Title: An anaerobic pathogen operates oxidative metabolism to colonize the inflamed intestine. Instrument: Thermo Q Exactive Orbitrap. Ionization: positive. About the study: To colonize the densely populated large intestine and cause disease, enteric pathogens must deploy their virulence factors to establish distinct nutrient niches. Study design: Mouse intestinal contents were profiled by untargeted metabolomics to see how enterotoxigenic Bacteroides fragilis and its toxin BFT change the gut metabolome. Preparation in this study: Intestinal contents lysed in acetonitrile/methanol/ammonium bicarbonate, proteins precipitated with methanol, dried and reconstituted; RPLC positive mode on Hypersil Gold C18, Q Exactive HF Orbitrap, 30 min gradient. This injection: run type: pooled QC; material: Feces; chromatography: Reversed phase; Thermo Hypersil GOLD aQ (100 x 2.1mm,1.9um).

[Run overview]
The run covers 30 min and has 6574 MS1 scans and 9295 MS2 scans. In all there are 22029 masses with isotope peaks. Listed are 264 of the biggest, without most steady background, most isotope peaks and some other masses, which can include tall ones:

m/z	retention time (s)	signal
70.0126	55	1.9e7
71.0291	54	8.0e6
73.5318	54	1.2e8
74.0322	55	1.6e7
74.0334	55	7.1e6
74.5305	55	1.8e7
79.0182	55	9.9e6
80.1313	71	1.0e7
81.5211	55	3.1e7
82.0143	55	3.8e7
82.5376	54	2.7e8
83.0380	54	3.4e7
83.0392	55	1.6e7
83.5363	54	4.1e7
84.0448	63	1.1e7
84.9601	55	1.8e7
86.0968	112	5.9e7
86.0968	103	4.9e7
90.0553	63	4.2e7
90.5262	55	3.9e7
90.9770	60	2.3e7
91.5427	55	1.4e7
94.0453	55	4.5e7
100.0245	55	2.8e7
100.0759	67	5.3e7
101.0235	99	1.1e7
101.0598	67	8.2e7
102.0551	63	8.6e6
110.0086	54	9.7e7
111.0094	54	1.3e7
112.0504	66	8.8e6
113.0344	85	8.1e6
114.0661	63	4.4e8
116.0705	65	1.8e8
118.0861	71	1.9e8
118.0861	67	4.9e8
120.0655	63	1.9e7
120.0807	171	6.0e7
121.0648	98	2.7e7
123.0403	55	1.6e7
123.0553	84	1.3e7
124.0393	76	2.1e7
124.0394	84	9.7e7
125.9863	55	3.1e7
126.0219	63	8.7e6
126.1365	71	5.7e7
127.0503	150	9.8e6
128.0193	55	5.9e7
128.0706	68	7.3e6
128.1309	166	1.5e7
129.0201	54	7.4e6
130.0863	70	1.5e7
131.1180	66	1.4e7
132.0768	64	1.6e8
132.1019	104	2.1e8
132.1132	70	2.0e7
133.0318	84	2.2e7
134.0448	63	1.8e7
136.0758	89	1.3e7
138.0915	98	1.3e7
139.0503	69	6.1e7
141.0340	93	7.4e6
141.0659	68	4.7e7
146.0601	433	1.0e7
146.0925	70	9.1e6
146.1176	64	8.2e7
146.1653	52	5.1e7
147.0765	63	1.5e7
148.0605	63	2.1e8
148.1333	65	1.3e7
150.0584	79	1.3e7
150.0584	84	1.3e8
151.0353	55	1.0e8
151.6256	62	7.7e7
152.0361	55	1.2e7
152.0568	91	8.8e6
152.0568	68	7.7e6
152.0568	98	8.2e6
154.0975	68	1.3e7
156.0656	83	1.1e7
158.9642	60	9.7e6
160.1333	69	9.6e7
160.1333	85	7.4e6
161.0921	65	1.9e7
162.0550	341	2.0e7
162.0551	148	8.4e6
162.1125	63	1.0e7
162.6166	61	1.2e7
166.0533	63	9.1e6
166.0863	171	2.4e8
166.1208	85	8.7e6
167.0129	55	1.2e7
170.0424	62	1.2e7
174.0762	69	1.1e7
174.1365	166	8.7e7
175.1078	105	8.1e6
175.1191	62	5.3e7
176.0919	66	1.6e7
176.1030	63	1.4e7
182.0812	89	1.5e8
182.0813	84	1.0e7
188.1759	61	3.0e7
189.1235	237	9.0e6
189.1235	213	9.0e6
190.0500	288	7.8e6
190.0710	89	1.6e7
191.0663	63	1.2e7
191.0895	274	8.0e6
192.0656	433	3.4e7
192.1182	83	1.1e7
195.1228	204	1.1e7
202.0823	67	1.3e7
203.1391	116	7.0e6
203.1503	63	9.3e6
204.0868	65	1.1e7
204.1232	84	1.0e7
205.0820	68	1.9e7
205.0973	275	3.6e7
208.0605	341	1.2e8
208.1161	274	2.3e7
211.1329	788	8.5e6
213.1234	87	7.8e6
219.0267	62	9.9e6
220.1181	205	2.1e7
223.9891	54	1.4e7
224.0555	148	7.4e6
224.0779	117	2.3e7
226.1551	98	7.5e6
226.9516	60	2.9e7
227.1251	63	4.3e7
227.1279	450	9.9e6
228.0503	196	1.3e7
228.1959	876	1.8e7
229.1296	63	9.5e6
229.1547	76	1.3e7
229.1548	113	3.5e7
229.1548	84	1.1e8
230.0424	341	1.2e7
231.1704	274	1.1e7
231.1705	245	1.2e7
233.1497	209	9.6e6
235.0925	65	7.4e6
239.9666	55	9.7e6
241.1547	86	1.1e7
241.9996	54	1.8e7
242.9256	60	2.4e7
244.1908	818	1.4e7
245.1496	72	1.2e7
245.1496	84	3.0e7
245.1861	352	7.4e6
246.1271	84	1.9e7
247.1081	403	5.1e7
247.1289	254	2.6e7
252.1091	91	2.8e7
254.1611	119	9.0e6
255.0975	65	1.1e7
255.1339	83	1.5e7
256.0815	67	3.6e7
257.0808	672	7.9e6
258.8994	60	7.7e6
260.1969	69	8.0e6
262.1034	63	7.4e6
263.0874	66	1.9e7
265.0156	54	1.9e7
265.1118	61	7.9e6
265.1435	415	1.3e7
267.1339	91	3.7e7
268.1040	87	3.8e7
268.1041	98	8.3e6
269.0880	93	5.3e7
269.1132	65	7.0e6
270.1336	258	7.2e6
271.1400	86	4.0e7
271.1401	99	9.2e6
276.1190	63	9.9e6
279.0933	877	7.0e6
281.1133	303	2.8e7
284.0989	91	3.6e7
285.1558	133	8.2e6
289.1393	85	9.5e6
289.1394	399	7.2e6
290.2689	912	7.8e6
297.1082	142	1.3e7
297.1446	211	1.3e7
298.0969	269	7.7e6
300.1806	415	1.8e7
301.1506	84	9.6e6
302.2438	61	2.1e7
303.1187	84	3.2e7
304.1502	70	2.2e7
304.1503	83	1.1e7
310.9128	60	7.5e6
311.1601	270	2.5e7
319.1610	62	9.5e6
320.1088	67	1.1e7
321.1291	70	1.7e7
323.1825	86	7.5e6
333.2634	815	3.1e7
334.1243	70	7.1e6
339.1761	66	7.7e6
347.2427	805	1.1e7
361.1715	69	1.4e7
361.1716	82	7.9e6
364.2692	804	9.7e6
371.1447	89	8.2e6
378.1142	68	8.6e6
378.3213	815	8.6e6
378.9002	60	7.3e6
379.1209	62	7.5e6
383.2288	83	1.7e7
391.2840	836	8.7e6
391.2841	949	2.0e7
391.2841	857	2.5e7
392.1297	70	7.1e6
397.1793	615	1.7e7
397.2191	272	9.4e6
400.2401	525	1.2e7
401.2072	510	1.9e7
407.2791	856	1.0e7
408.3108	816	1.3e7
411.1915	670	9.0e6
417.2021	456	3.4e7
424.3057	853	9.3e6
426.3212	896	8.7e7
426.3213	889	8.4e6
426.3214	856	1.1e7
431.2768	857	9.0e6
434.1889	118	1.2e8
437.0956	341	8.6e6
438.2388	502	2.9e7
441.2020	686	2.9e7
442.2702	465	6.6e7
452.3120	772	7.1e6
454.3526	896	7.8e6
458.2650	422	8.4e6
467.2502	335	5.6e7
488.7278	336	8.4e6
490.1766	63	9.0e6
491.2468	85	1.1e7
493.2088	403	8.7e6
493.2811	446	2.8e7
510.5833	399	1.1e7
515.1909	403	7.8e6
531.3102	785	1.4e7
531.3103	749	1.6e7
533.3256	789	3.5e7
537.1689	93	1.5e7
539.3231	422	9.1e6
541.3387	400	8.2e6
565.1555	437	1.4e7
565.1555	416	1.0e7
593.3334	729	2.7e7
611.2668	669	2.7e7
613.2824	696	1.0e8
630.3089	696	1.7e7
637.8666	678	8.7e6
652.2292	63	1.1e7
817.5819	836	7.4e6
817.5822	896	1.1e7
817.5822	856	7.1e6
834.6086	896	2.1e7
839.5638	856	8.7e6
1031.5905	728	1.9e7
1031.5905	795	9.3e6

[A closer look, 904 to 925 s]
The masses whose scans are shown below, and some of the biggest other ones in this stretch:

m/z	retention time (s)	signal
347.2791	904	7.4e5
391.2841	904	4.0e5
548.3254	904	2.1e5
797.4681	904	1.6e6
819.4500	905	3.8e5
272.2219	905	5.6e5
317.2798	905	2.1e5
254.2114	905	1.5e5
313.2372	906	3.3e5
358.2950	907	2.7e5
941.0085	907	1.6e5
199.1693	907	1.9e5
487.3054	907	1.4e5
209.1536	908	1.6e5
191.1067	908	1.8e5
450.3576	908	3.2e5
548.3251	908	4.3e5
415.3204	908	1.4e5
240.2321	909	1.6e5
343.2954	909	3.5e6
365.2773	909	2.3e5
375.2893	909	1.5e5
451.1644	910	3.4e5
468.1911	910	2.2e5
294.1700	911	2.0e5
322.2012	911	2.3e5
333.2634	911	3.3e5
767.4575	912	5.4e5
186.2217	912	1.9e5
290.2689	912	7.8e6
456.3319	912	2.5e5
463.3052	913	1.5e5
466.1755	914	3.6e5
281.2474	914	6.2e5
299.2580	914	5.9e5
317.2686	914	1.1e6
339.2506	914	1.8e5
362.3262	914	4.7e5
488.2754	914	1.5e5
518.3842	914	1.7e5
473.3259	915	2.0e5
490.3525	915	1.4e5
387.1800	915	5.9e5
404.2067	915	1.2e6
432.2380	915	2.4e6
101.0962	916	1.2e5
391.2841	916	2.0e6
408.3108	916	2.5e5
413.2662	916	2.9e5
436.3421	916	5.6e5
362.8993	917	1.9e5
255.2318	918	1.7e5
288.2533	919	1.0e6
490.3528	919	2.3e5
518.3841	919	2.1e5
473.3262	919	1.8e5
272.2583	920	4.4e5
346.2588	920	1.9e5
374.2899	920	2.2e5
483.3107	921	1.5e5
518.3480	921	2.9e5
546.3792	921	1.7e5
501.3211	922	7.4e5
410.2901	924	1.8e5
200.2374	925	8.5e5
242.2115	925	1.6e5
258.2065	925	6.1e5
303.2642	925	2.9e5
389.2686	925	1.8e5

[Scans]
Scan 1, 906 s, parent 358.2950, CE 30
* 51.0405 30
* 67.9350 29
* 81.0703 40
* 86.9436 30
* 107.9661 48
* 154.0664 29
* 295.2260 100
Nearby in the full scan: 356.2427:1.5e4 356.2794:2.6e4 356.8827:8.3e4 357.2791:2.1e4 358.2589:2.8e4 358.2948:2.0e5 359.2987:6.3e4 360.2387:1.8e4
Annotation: Ion formula probably C20H40NO4+. A better scan would help confirm this.

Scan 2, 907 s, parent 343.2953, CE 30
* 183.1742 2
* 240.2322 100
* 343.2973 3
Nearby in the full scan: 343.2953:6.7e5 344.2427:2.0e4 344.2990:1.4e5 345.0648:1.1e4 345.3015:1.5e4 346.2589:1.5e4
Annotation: Composition C19H39N2O3+; not identified further. Class: Carboxylic acids and derivatives.
Annotated peaks:
- 343.2973: precursor
- 240.2322: C15H30NO+

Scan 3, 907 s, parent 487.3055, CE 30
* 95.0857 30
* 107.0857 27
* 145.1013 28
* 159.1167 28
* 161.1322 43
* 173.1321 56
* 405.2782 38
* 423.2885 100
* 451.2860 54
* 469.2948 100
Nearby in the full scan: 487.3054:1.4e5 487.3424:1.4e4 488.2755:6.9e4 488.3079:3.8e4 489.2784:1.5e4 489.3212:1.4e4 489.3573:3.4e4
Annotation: Composition C29H43O6+; not identified further.
Ranked candidates for C29H44O7 [M+H-H2O]+:
- CC1(C)CC(O)C23CCC4C5(C)CCC6C(C)(CC(O)C(O)C6(C)C(=O)O)C5CCC4(OC2=O)C3C1: 6%
- CC1(C)CC(O)C2(C(=O)O)CCC3=C(CCC4C3(C)CCC3C4(C)CC(O)C(O)C3(C)C(=O)O)C2C1: 4%
- CC1(C)CCC2(C(=O)O)CCC3(C)C(=CCC4C3CCC3C4(C)CC(O)C(O)C3(C)C(=O)O)C2C1O: 4%
- something else: 86%
Annotated peaks:
- 469.2948: C29H41O5+
- 451.2860: C29H39O4+
- 405.2782: C28H37O2+
- 173.1321: C13H17+
- 161.1322: C12H17+
- 159.1167: C12H15+
- 145.1013: C11H13+
- 107.0857: C8H11+
- 95.0857: C7H11+

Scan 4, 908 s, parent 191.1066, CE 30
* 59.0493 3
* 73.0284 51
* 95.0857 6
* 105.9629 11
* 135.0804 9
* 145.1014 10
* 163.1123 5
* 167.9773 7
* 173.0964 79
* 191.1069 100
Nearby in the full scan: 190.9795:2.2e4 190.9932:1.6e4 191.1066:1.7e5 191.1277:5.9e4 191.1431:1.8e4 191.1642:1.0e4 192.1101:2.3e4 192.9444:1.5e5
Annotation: Composition C12H15O2+; not identified further.
Annotated peaks:
- 191.1069: precursor
- 173.0964: C12H13O+
- 163.1123: C11H15O+
- 145.1014: C11H13+
- 135.0804: C9H11O+
- 95.0857: C7H11+
- 73.0284: C3H5O2+
- 59.0493: C3H7O+

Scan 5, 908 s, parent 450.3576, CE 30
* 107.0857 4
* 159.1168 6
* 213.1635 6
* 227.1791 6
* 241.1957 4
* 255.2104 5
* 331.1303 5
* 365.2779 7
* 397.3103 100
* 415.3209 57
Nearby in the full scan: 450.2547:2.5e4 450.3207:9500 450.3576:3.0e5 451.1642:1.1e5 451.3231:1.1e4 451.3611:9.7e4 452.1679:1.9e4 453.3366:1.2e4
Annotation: Ion C27H48NO4+, likely [M+NH4]+ of C27H44O4; structure open. Class: Steroids and steroid derivatives.
Annotated peaks:
- 415.3209: C27H43O3+
- 397.3103: C27H41O2+
- 241.1957: C18H25+
- 227.1791: C17H23+
- 213.1635: C16H21+
- 159.1168: C12H15+

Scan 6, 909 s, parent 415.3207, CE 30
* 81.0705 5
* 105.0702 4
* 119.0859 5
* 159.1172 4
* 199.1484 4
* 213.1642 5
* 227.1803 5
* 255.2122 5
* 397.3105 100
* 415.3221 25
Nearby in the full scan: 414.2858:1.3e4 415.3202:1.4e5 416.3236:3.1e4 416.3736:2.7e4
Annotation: Elutes with scan 5, and the two masses fit one molecule, C27H44O4, as [M+NH4]+ there and [M+H-H2O]+ here. So this ion is probably C27H43O3+.
Annotated peaks:
- 415.3221: precursor
- 397.3105: C27H41O2+
- 227.1803: C17H23+
- 213.1642: C16H21+
- 199.1484: C15H19+
- 119.0859: C9H11+
- 81.0705: C6H9+

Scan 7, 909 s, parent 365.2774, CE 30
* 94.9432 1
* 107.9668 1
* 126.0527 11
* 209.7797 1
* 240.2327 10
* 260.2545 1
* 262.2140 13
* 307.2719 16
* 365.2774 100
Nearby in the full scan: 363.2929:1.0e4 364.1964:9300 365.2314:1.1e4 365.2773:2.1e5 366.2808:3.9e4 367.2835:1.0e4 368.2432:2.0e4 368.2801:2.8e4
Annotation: [M+Na]+ of C19H38N2O3: Lauramidopropyl betaine, CCCCCCCCCCCC(=O)NCCC[N+](C)(C)CC(=O)[O-], or an isomer much like it. Class: Carboxylic acids and derivatives.
Annotated peaks:
- 365.2774: precursor
- 307.2719: C17H36N2NaO+
- 262.2140: C15H29NNaO+
- 240.2327: C15H30NO+
- 126.0527: C4H9NNaO2+

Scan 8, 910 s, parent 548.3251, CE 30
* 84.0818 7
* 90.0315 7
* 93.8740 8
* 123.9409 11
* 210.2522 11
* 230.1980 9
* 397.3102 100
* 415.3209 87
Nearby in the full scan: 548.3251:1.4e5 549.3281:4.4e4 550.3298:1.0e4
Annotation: Ion formula probably C27H50NO8S+. A better scan would help confirm this.

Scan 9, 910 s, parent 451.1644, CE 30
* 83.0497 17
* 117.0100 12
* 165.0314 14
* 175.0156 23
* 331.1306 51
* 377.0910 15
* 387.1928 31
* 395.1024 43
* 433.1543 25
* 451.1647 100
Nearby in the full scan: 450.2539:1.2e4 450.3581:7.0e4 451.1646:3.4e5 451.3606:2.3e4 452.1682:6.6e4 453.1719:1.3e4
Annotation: The ion is best explained as C19H33O8P2+.
Annotated peaks:
- 451.1647: precursor
- 433.1543: C19H31O7P2+
- 395.1024: C15H25O8P2+
- 377.0910: C15H23O7P2+
- 175.0156: C6H8O4P+
- 165.0314: C5H10O4P+
- 83.0497: C5H7O+

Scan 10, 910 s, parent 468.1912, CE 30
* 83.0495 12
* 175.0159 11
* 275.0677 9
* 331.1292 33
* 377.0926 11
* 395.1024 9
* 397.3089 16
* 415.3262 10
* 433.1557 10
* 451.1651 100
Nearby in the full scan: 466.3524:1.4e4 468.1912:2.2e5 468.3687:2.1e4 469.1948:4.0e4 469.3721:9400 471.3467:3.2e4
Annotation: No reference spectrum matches. No formula scored well. Precursor loses NH3 to 451.1651. By mass alone: 83.0495 C5H7O+.

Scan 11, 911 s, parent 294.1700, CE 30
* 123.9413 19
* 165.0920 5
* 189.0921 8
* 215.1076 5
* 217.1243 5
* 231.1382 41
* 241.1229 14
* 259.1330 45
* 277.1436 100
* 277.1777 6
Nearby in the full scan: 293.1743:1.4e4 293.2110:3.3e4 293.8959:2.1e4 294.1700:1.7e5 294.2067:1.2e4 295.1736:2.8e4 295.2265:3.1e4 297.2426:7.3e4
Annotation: Ion C16H24NO4+, likely [M+NH4]+ of C16H20O4; structure open.
Ranked candidates for C16H20O4 [M+NH4]+:
- CC1=C(C)C(=O)C(CCC2(C)CCC(=O)O2)=C(C)C1=O: 10%
- something else: 90%
Annotated peaks:
- 277.1436: C16H21O4+
- 259.1330: C16H19O3+
- 241.1229: C16H17O2+
- 231.1382: C15H19O2+
- 215.1076: C14H15O2+
- 189.0921: C12H13O2+
- 165.0920: C10H13O2+

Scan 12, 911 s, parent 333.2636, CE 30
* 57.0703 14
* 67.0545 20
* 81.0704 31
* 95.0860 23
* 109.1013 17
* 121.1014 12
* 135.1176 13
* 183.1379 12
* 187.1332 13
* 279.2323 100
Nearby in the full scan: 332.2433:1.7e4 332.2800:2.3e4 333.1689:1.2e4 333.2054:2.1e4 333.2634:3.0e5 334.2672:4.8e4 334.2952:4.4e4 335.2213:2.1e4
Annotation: Composition C18H37O5+; not identified further. Class: Fatty Acyls.
Annotated peaks:
- 279.2323: C18H31O2+
- 187.1332: C10H19O3+
- 183.1379: C11H19O2+
- 135.1176: C10H15+
- 121.1014: C9H13+
- 109.1013: C8H13+
- 95.0860: C7H11+
- 81.0704: C6H9+
- 67.0545: C5H7+
- 57.0703: C4H9+

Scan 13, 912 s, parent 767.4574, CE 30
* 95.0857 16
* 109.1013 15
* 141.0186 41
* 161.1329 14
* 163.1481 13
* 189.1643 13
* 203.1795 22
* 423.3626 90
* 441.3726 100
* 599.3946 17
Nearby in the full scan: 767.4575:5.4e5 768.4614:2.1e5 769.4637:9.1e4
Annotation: [M+H]+ of C41H66O13; probably Soyasaponin IV, CC1(C)CC(O)C2(C)CCC3(C)C(=CCC4C5(C)CCC(OC6OC(C(=O)O)C(O)C(O)C6OC6OCC(O)C(O)C6O)C(C)(CO)C5CCC43C)C2C1 or a near isomer.
Ranked candidates for C41H66O13 [M+H]+:
- Soyasaponin IV, CC1(C)CC(O)C2(C)CCC3(C)C(=CCC4C5(C)CCC(OC6OC(C(=O)O)C(O)C(O)C6OC6OCC(O)C(O)C6O)C(C)(CO)C5CCC43C)C2C1: 30%
- CC1(C)CC(O)C2(C)CCC3(C)C(=CCC4C5(C)CCC(OC6OC(C(=O)O)C(O)C(O)C6OC6OC(CO)C(O)C6O)C(C)(CO)C5CCC43C)C2C1: 5%
- something else: 65%
Annotated peaks:
- 599.3946: C36H55O7+
- 441.3726: C30H49O2+
- 423.3626: C30H47O+
- 203.1795: C15H23+
- 189.1643: C14H21+
- 163.1481: C12H19+
- 161.1329: C12H17+
- 141.0186: C6H5O4+
- 109.1013: C8H13+
- 95.0857: C7H11+

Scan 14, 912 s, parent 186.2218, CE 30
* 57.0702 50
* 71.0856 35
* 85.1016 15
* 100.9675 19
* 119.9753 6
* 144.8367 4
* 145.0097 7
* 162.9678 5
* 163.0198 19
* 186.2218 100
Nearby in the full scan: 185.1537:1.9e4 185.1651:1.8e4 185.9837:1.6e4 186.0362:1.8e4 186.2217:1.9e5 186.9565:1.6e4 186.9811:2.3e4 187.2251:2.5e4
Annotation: Composition C12H28N+; not identified further. Class: Organonitrogen compounds.
Annotated peaks:
- 186.2218: precursor
- 85.1016: C6H13+
- 71.0856: C5H11+
- 57.0702: C4H9+

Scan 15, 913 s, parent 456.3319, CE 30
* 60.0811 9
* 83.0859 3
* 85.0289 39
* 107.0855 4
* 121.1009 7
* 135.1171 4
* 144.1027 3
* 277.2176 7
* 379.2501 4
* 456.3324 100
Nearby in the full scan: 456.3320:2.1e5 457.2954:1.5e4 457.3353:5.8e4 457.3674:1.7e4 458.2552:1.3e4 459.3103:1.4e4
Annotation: CAR 18:2;O2, C25H45NO6, [M+H]+; acylcarnitine by its class-specific fragments.
Annotated peaks:
- 456.3324: precursor
- 144.1027: C7H14NO2+
- 135.1171: C10H15+
- 121.1009: C9H13+
- 107.0855: C8H11+
- 85.0289: C4H5O2+
- 83.0859: C6H11+
- 60.0811: C3H10N+

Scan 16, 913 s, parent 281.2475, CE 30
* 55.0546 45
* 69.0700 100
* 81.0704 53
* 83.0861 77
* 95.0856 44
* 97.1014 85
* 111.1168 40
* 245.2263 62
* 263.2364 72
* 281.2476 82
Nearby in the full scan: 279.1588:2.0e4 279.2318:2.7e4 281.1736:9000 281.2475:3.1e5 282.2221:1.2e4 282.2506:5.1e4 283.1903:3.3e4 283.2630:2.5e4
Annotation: Composition C18H33O2+; not identified further. Class: Fatty Acyls.
Annotated peaks:
- 281.2476: precursor
- 263.2364: C18H31O+
- 245.2263: C18H29+
- 111.1168: C8H15+
- 97.1014: C7H13+
- 95.0856: C7H11+
- 83.0861: C6H11+
- 81.0704: C6H9+
- 69.0700: C5H9+
- 55.0546: C4H7+

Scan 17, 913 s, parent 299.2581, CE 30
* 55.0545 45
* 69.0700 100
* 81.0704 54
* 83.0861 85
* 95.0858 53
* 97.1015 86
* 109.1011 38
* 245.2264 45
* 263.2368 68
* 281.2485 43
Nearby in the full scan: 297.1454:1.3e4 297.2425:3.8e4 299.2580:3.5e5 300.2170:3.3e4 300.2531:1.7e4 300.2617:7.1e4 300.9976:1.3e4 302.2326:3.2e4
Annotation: Composition C18H35O3+; not identified further.
Annotated peaks:
- 281.2485: C18H33O2+
- 263.2368: C18H31O+
- 245.2264: C18H29+
- 109.1011: C8H13+
- 97.1015: C7H13+
- 95.0858: C7H11+
- 83.0861: C6H11+
- 81.0704: C6H9+
- 69.0700: C5H9+
- 55.0545: C4H7+

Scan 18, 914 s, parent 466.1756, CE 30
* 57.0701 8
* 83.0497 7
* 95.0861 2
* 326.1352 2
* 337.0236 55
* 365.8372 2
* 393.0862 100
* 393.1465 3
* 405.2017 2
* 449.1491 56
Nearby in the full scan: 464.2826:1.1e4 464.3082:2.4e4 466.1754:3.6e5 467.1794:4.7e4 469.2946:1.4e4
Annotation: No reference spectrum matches. Formula candidates: C26H26F2N3OS+, score 0.68. Assuming C26H26F2N3OS+: fragment formulas: 449.1491 C26H23F2N2OS+, 393.0862 C22H15F2N2OS+, 83.0497 C5H7O+, 57.0701 C4H9+. Precursor loses NH3 to 449.1491.

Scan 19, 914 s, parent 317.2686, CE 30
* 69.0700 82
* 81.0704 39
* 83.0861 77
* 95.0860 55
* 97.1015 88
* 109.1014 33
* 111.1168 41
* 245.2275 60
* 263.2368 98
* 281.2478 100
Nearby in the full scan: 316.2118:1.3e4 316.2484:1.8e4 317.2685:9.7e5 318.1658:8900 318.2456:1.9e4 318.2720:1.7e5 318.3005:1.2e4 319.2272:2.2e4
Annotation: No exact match. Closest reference: 16-hydroxypalmitic acid, O=C(O)CCCCCCCCCCCCCCCO ([M+H]+ 273.2424), shifted by +44.0262 (+C2H4O). 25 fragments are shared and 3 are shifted. Ion C18H37O4+, neutral C18H36O4. The formula is firmer than the structure.
Annotated peaks:
- 281.2478: C18H33O2+
- 263.2368: C18H31O+
- 111.1168: C8H15+
- 109.1014: C8H13+
- 97.1015: C7H13+
- 95.0860: C7H11+
- 83.0861: C6H11+
- 81.0704: C6H9+
- 69.0700: C5H9+

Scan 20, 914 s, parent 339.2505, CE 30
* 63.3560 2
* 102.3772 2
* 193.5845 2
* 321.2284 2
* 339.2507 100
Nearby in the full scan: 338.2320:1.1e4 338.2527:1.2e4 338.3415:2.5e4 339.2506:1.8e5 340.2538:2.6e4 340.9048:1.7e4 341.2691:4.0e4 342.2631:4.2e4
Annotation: Comes out with scan 19, and together they fit one molecule, C18H36O4, as [M+H]+ there and [M+Na]+ here. So this ion is probably C18H36NaO4+.

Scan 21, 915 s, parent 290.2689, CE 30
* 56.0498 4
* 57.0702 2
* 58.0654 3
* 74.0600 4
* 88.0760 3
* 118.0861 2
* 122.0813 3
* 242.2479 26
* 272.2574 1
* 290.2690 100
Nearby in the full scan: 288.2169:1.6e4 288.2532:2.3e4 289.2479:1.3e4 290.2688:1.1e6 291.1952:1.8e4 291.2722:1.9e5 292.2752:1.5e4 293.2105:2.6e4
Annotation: Composition C16H36NO3+; not identified further. Class: Organonitrogen compounds.
Annotated peaks:
- 290.2690: precursor
- 242.2479: C15H32NO+
- 122.0813: C4H12NO3+
- 118.0861: C5H12NO2+
- 88.0760: C4H10NO+
- 74.0600: C3H8NO+
- 58.0654: C3H8N+
- 57.0702: C4H9+
- 56.0498: C3H6N+

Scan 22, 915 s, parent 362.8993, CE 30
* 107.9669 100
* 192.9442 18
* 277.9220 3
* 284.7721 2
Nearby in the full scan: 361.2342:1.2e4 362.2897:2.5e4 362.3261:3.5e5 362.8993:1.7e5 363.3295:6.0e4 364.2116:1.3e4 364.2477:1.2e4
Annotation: Probably not a sample metabolite as such: salt cluster ion, N4O12Na5+. The spectrum may be mixed.

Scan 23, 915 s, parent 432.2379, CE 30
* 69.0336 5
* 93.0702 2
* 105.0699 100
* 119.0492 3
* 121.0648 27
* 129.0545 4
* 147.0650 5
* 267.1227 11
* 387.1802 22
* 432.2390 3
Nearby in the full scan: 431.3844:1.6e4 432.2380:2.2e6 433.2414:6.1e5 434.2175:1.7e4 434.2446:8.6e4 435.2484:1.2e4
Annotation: Ion formula probably C24H34NO6+.
Annotated peaks:
- 432.2390: precursor
- 387.1802: C22H27O6+
- 267.1227: C14H19O5+
- 147.0650: C6H11O4+
- 121.0648: C8H9O+
- 105.0699: C8H9+
- 69.0336: C4H5O+

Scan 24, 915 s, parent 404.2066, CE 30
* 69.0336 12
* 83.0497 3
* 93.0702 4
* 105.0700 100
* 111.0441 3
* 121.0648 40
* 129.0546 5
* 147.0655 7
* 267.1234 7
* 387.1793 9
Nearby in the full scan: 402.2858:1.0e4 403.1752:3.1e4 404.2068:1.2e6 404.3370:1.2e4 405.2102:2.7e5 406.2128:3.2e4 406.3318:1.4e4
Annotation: Ion C22H30NO6+, likely [M+NH4]+ of C22H26O6; structure open.
Ranked candidates for C22H26O6 [M+NH4]+:
- Cc1ccc(C2OC3COC(c4ccc(C)cc4)OC3C(C(O)CO)O2)cc1: 47%
- Cc1ccc(C2OCC(C(O)C(O)C3COC(c4ccc(C)cc4)O3)O2)cc1: 9%
- Cc1ccccc1C1OC2COC(c3ccccc3C)OC2C(C(O)CO)O1: 4%
- Cc1ccc(C2OCC(C3OC(c4ccc(C)cc4)OC3C(O)CO)O2)cc1: 3%
- something else: 37%
Annotated peaks:
- 267.1234: C14H19O5+
- 147.0655: C6H11O4+
- 129.0546: C6H9O3+
- 121.0648: C8H9O+
- 105.0700: C8H9+
- 69.0336: C4H5O+

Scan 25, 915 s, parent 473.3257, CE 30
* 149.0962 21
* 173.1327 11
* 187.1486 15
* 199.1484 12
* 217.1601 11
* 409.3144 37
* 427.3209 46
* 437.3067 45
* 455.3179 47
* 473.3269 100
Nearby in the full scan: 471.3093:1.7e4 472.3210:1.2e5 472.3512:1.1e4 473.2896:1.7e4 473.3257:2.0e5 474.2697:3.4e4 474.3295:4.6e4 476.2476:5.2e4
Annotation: Ion C29H45O5+, likely [M+H]+ of C29H44O5; structure open.
Annotated peaks:
- 473.3269: precursor
- 437.3067: C29H41O3+
- 427.3209: C28H43O3+
- 199.1484: C15H19+
- 187.1486: C14H19+
- 173.1327: C13H17+
- 149.0962: C10H13O+

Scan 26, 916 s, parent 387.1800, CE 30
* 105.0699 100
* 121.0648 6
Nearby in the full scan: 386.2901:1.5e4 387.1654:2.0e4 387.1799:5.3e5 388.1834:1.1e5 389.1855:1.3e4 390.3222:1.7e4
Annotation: Appears at about the same time as scan 24, and together they fit one molecule, C22H26O6, as [M+NH4]+ there and [M+H]+ here. So this ion is probably C22H27O6+.
Annotated peaks:
- 121.0648: C8H9O+
- 105.0699: C8H9+

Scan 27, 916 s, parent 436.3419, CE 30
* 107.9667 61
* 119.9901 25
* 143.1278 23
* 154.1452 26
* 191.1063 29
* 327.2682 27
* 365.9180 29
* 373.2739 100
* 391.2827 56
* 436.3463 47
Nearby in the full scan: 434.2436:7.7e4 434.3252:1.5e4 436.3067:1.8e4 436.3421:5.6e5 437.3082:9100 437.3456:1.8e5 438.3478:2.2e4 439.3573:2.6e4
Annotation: Ion formula probably C26H46NO4+.

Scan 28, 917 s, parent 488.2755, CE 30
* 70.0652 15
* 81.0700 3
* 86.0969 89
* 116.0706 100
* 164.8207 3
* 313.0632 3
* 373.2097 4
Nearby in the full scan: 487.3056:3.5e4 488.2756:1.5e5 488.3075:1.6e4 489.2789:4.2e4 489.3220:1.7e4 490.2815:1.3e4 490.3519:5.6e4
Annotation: Ion C26H38N3O6+, likely [M+H]+ of C26H37N3O6; structure open. Class: Carboxylic acids and derivatives.
Ranked candidates for C26H37N3O6 [M+H]+:
- CCC(C)C(NC(=O)C(=O)Cc1ccccc1)C(=O)NC(C(=O)N1CCCC1C(=O)O)C(C)CC (in silico): 9%
- CCC(C)C(NC(=O)C(CC(C)C)NC(=O)C(=O)Cc1ccccc1)C(=O)N1CCCC1C(=O)O (in silico): 3%
- something else: 88%
Annotated peaks:
- 116.0706: C5H10NO2+
- 86.0969: C5H12N+
- 70.0652: C4H8N+

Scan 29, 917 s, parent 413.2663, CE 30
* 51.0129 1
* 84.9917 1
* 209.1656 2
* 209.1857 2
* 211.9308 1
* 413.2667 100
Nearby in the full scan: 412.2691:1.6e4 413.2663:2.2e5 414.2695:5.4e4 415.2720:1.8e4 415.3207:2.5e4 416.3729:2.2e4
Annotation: Composition C24H38NaO4+; not identified further. This ion alone may not settle the call.

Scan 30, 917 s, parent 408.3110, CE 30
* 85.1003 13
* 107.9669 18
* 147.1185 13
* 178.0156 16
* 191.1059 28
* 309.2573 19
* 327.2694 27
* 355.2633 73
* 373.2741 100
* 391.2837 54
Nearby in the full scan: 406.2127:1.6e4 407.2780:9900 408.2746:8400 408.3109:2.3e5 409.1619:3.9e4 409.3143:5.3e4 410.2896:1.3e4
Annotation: Comes out with scan 29, and the two masses fit one molecule, C24H38O4, as [M+Na]+ there and [M+NH4]+ here. Tentatively 12-Ketolithocholic acid, CC(CCC(=O)O)C1CCC2C3CCC4CC(O)CCC4(C)C3CC(=O)C12C or a related isomer (C24H38O4, [M+NH4]+). Class: Steroids and steroid derivatives.
Ranked candidates for C24H38O4 [M+NH4]+:
- 12-Ketolithocholic acid, CC(CCC(=O)O)C1CCC2C3CCC4CC(O)CCC4(C)C3CC(=O)C12C: 12%
- 3a,7k-chenodeoxy-cholic-acid, CC(CCC(=O)O)C1CCC2C3C(=O)CC4CC(O)CCC4(C)C3CCC12C: 6%
- CC(CCC(=O)O)C1CCC2C3CC(=O)C4CC(O)CCC4(C)C3CCC12C: 6%
- 7beta-Hydroxy-12-oxo-5beta-cholan-24-oic Acid, CC(CCC(=O)O)C1CCC2C3C(O)CC4CCCCC4(C)C3CC(=O)C12C: 4%
- 3beta-Hydroxy-11-oxo-5beta-cholan-24-oic Acid, CC(CCC(=O)O)C1CCC2C3CCC4CC(O)CCC4(C)C3C(=O)CC12C: 4%
- something else: 68%
Annotated peaks:
- 391.2837: C24H39O4+
- 373.2741: C24H37O3+
- 355.2633: C24H35O2+
- 327.2694: C23H35O+
- 309.2573: C23H33+
- 191.1059: C12H15O2+
- 85.1003: C6H13+

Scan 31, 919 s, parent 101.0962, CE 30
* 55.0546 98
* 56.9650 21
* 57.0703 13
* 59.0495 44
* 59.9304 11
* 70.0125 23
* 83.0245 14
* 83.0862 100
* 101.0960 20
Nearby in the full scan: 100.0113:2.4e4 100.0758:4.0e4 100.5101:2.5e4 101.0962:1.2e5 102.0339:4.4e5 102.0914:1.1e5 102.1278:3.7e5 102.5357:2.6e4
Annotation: Ion C6H13O+, likely [M+H]+ of C6H12O; structure open.
Ranked candidates for C6H12O [M+H]+:
- Methyl isobutyl ketone, CC(=O)CC(C)C: 34%
- 3-Hexen-1-ol, CCC=CCCO: 3%
- Ethyl isopropyl ketone, CCC(=O)C(C)C: 3%
- something else: 60%
Annotated peaks:
- 101.0960: precursor
- 83.0862: C6H11+
- 59.0495: C3H7O+
- 57.0703: C4H9+
- 55.0546: C4H7+

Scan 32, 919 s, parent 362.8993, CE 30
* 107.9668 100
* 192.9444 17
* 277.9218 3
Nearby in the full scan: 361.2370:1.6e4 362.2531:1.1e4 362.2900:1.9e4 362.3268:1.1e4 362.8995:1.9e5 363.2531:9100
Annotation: Probably not a sample metabolite as such: salt cluster ion, N4O12Na5+.

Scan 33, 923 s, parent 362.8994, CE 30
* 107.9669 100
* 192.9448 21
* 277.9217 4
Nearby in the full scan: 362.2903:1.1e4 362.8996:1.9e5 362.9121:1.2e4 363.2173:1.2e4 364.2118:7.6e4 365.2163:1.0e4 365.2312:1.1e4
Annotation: Probably not a sample metabolite as such: salt cluster ion, N4O12Na5+.

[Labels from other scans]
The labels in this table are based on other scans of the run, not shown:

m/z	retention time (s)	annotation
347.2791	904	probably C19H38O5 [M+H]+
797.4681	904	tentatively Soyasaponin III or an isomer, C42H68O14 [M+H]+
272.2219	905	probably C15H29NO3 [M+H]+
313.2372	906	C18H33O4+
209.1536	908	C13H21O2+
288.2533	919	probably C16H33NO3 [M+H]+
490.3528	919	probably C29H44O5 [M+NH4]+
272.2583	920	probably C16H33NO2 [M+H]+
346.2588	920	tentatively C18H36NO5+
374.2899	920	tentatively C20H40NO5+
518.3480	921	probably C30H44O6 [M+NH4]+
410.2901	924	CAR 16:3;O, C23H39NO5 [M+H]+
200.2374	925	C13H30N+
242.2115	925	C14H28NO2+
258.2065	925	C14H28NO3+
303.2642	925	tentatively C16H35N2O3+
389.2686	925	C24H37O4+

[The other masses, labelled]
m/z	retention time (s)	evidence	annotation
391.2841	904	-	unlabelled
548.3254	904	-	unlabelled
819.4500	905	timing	probably [M+Na]+ of the molecule that gives 797.4681 (tentatively Soyasaponin III or an isomer)
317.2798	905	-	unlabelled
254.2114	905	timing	probably [M+H-H2O]+ of the molecule that gives 272.2219 (C15H29NO3)
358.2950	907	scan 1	tentatively C20H40NO4+
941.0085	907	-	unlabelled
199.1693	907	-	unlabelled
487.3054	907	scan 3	C29H43O6+
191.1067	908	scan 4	C12H15O2+
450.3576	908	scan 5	probably C27H44O4 [M+NH4]+
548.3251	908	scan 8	tentatively C27H50NO8S+
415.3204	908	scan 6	C27H43O3+
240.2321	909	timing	probably an in-source fragment of the molecule that gives 365.2773 (Lauramidopropyl betaine or an isomer), usually a lab contaminant
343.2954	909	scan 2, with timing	probably [M+H]+ of the molecule that gives 365.2773 (Lauramidopropyl betaine or an isomer), usually a lab contaminant
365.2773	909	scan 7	Lauramidopropyl betaine or an isomer, C19H38N2O3 [M+Na]+, usually a lab contaminant
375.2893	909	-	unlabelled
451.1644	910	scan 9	C19H33O8P2+
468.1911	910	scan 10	unlabelled
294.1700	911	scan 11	probably C16H20O4 [M+NH4]+
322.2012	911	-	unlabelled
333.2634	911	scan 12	C18H37O5+
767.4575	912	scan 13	likely Soyasaponin IV or an isomer, C41H66O13 [M+H]+
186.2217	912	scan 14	C12H28N+
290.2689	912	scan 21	C16H36NO3+
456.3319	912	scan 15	CAR 18:2;O2, C25H45NO6 [M+H]+
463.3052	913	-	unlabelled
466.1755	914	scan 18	unlabelled
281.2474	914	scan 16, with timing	probably [M+H-2H2O]+ of the molecule that gives 317.2686 (C18H36O4)
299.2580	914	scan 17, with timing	probably [M+H-H2O]+ of the molecule that gives 317.2686 (C18H36O4)
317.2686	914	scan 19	probably C18H36O4 [M+H]+
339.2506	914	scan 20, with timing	probably [M+Na]+ of the molecule that gives 317.2686 (C18H36O4)
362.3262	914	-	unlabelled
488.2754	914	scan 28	probably C26H37N3O6 [M+H]+
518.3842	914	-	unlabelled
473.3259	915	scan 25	probably C29H44O5 [M+H]+
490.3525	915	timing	probably [M+NH4]+ of the molecule that gives 473.3259 (C29H44O5)
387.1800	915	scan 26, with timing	probably [M+H]+ of the molecule that gives 404.2067 (C22H26O6)
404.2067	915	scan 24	probably C22H26O6 [M+NH4]+
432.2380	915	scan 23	tentatively C24H34NO6+
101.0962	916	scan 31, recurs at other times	probably C6H12O [M+H]+ (perhaps background, or a peak's tail)
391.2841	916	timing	probably [M+H]+ of the molecule that gives 408.3108 (tentatively 12-Ketolithocholic acid or an isomer)
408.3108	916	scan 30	tentatively 12-Ketolithocholic acid or an isomer, C24H38O4 [M+NH4]+
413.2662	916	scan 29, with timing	probably [M+Na]+ of the molecule that gives 408.3108 (tentatively 12-Ketolithocholic acid or an isomer)
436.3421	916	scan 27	tentatively C26H46NO4+
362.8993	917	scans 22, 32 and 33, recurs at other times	probably a salt cluster ion (perhaps background, or a peak's tail)
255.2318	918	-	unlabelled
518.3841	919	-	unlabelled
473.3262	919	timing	probably [M+H]+ of the molecule that gives 490.3528 (C29H44O5)
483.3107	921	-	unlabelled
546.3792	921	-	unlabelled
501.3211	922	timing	probably [M+H]+ of the molecule that gives 518.3480 (C30H44O6)

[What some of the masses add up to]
- At 904 s, 2 masses probably come from one molecule, tentatively Soyasaponin III or an isomer (C42H68O14): 797.4681 [M+H]+ and 819.4500 [M+Na]+.
- At 905 s, 2 masses probably come from one molecule, C15H29NO3: 272.2219 [M+H]+ and 254.2114 [M+H-H2O]+.
- At 909 s, 3 masses probably come from one molecule, Lauramidopropyl betaine or an isomer (C19H38N2O3), usually a lab contaminant: 365.2773 [M+Na]+, 343.2954 [M+H]+ and 240.2321 fragment.
- At 914 s, 4 masses probably come from one molecule, C18H36O4: 317.2686 [M+H]+, 339.2506 [M+Na]+, 299.2580 [M+H-H2O]+ and 281.2474 [M+H-2H2O]+.
- At 915 s, 2 masses probably come from one molecule, C29H44O5: 473.3259 [M+H]+ and 490.3525 [M+NH4]+.
- At 915 s, 2 masses probably come from one molecule, C22H26O6: 404.2067 [M+NH4]+ and 387.1800 [M+H]+.
- At 916 s, 3 masses probably come from one molecule, tentatively 12-Ketolithocholic acid or an isomer (C24H38O4): 408.3108 [M+NH4]+, 391.2841 [M+H]+ and 413.2662 [M+Na]+.
- At 919 s, 2 masses probably come from one molecule, C29H44O5: 490.3528 [M+NH4]+ and 473.3262 [M+H]+.
- At 921 s, 2 masses probably come from one molecule, C30H44O6: 518.3480 [M+NH4]+ and 501.3211 [M+H]+.